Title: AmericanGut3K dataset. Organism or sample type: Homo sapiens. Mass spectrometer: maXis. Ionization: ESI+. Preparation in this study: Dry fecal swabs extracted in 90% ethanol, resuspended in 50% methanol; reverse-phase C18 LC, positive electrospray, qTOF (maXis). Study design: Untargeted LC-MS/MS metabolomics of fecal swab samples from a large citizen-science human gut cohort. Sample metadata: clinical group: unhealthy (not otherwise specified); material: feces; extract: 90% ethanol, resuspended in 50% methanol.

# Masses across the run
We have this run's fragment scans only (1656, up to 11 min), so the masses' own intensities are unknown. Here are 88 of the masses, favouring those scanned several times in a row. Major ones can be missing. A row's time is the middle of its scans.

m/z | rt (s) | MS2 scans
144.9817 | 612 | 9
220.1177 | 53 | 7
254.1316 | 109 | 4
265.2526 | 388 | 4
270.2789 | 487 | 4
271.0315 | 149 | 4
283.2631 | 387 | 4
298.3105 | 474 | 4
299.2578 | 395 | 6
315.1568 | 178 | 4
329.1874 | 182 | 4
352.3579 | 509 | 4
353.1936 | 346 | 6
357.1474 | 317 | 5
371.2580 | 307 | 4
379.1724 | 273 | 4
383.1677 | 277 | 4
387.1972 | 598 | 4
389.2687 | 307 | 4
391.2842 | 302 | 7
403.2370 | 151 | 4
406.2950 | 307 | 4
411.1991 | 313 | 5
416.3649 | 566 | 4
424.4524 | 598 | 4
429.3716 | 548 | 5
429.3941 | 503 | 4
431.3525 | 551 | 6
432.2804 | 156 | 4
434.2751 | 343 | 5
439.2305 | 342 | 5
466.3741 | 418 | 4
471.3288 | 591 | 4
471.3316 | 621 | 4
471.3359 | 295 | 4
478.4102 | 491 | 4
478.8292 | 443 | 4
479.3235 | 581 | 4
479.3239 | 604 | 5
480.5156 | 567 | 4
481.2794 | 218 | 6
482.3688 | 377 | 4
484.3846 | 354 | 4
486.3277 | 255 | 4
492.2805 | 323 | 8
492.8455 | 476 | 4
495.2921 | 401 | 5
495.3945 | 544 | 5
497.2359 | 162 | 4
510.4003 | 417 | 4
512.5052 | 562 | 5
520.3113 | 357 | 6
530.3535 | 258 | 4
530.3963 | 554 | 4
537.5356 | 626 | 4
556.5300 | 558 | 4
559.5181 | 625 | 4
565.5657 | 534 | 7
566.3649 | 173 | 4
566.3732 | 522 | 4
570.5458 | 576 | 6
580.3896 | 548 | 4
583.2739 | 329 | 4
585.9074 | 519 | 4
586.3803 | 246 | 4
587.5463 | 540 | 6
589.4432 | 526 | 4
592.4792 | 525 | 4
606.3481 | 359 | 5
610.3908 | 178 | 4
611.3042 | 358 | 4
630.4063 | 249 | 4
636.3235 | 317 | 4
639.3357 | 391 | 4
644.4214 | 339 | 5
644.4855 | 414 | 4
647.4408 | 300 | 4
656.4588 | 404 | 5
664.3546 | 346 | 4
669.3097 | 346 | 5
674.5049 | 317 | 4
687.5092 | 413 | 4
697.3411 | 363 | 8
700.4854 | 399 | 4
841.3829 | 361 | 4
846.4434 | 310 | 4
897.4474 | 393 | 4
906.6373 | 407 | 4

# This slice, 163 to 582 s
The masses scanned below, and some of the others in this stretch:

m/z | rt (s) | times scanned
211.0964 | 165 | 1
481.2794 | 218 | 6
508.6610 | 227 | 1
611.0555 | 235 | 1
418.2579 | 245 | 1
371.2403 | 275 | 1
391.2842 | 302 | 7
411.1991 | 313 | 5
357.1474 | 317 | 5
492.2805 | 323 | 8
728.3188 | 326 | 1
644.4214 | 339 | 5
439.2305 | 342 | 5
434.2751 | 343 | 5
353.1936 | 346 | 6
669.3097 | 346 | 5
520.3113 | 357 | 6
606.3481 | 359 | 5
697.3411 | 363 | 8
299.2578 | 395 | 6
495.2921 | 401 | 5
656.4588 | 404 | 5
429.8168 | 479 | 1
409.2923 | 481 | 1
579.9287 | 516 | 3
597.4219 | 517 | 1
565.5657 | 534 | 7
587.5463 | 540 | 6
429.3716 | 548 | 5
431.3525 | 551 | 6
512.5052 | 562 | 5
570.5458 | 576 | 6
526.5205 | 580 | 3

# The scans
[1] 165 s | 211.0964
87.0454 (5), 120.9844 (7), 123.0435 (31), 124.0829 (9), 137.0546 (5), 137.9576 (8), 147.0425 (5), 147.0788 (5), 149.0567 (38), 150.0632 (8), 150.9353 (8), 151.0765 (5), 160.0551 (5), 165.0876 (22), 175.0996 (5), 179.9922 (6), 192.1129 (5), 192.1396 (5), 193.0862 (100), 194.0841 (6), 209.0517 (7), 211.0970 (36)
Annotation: Ion formula probably C11H15O4+. This ion alone may not settle the call. Estimated probability 0.78.
Annotated peaks:
  123.0435 C7H7O2+ (loss of C4H8O2)
  193.0862 C11H13O3+ (loss of H2O)
  211.0970 C11H15O4+ precursor

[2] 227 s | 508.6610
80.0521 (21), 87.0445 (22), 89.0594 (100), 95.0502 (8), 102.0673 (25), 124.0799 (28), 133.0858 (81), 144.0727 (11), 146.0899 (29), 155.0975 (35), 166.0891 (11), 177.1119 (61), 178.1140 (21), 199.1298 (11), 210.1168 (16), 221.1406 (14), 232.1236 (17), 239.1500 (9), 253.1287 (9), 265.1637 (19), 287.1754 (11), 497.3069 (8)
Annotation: By mass alone: 89.0594 C4H9O2+, 87.0445 C4H7O2+. Possible markers: 89.0594 (polyethylene glycol unit).

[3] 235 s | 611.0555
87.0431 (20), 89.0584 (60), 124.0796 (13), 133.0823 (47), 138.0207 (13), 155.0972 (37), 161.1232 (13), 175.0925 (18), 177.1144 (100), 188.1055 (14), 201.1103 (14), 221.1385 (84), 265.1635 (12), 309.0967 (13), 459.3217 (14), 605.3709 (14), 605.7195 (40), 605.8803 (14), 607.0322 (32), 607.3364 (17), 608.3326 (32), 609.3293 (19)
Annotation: Ion formula probably C25H23BrF3N4O4S+. This scan alone may not settle the call. Estimated probability 0.83.
Possible structures for C25H22BrF3N4O4S [M+H]+ (probability):
  Saprisartan, CCc1nc(C2CC2)c(C(N)=O)n1Cc1ccc2oc(-c3ccccc3NS(=O)(=O)C(F)(F)F)c(Br)c2c1, p=0.18
  none of these, p=0.82
Annotated peaks:
  87.0431 C4H7O2+
  133.0823 C7H11F2+
  155.0972 C8H12FN2+

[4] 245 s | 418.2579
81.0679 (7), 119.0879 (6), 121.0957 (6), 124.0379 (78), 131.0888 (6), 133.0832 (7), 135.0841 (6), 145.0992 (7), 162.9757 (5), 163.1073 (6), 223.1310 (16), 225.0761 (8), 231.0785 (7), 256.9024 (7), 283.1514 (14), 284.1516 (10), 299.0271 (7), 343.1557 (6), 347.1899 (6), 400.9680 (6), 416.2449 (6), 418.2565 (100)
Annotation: Ion formula probably C24H36NO5+. This scan alone may not settle the call.

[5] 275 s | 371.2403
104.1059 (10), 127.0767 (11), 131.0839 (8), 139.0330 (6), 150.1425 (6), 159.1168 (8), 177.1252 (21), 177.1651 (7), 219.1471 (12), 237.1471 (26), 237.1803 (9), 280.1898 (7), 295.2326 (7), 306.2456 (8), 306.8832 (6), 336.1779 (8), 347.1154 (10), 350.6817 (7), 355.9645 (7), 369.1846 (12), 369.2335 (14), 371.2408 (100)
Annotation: By mass alone: 159.1168 C12H15+, 104.1059 C5H14NO+. Possible markers: 104.1059 (choline).

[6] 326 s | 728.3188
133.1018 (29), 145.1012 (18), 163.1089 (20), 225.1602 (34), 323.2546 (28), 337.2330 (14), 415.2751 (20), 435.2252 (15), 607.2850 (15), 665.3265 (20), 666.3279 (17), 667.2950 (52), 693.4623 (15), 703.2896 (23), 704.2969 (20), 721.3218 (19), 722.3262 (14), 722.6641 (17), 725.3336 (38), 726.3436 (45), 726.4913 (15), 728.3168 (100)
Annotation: By mass alone: 145.1012 C11H13+, 133.1018 C10H13+.

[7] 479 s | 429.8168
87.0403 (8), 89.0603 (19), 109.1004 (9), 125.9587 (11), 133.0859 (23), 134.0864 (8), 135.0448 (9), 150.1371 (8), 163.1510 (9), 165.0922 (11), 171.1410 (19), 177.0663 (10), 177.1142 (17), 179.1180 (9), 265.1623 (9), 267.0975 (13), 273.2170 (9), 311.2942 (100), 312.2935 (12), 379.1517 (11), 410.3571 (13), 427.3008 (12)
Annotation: By mass alone: 133.0859 C6H13O3+, 109.1004 C8H13+, 89.0603 C4H9O2+. Possible markers: 133.0859 (polyethylene glycol unit), 89.0603 (polyethylene glycol unit).

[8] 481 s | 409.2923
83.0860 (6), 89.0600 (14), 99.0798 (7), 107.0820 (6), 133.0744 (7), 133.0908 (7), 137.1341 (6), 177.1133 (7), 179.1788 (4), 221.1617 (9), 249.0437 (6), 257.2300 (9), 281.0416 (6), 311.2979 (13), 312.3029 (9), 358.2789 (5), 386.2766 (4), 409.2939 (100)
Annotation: Ion formula probably C24H41O5+. This scan alone may not settle the call.

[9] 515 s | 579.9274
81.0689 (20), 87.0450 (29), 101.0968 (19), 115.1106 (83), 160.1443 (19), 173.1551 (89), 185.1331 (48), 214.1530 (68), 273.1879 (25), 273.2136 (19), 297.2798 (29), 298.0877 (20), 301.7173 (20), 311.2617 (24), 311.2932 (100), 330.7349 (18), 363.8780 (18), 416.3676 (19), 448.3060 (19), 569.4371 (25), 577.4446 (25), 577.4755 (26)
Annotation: By mass alone: 160.1443 C7H18N3O+, 101.0968 C6H13O+, 81.0689 C6H9+.

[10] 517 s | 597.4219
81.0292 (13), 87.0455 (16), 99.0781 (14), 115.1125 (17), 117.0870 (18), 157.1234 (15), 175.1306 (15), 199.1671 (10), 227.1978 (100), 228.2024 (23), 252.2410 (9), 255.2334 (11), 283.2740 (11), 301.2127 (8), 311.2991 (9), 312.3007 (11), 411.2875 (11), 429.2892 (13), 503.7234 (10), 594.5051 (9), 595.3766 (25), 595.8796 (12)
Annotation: Ion formula probably C30H61O11+. This scan alone may not settle the call. Much of the strong signal is not assigned to this ion.

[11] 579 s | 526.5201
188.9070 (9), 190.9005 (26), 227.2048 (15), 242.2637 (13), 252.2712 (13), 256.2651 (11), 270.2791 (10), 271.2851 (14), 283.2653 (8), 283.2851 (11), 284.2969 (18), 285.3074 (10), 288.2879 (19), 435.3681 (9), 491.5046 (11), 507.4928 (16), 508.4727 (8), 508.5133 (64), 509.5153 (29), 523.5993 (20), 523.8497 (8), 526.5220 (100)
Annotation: Ion formula probably C33H68NO3+.

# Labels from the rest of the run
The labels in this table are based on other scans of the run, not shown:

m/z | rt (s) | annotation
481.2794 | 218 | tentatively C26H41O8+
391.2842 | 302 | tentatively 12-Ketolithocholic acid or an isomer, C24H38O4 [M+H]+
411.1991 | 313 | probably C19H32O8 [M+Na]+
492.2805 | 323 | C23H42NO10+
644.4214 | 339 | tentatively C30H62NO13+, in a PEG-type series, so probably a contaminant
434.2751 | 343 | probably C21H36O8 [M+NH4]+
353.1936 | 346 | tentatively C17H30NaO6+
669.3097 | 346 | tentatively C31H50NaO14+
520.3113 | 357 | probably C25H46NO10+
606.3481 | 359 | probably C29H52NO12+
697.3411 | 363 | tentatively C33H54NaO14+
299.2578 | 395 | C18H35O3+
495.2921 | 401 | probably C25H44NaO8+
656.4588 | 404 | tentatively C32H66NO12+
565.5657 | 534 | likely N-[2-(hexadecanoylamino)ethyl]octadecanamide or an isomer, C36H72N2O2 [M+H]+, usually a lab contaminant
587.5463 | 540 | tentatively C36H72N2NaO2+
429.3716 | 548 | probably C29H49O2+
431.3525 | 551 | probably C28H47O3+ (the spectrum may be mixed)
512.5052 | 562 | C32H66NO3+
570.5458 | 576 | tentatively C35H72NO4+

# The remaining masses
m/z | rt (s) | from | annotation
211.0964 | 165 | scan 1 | tentatively C11H15O4+
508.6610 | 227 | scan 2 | unknown
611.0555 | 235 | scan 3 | tentatively C25H23BrF3N4O4S+
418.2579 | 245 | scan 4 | tentatively C24H36NO5+
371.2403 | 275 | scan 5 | unknown
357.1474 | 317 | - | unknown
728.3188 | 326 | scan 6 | unknown
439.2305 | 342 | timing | probably [M+Na]+ of the molecule that gives 434.2751 (C21H36O8)
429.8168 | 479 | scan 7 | unknown
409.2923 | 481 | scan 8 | tentatively C24H41O5+
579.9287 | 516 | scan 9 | unknown
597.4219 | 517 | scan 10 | tentatively C30H61O11+ (the spectrum may be mixed)
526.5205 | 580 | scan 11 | tentatively C33H68NO3+

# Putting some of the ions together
- At 343 s, 2 masses probably come from one molecule, C21H36O8: 434.2751 [M+NH4]+ and 439.2305 [M+Na]+.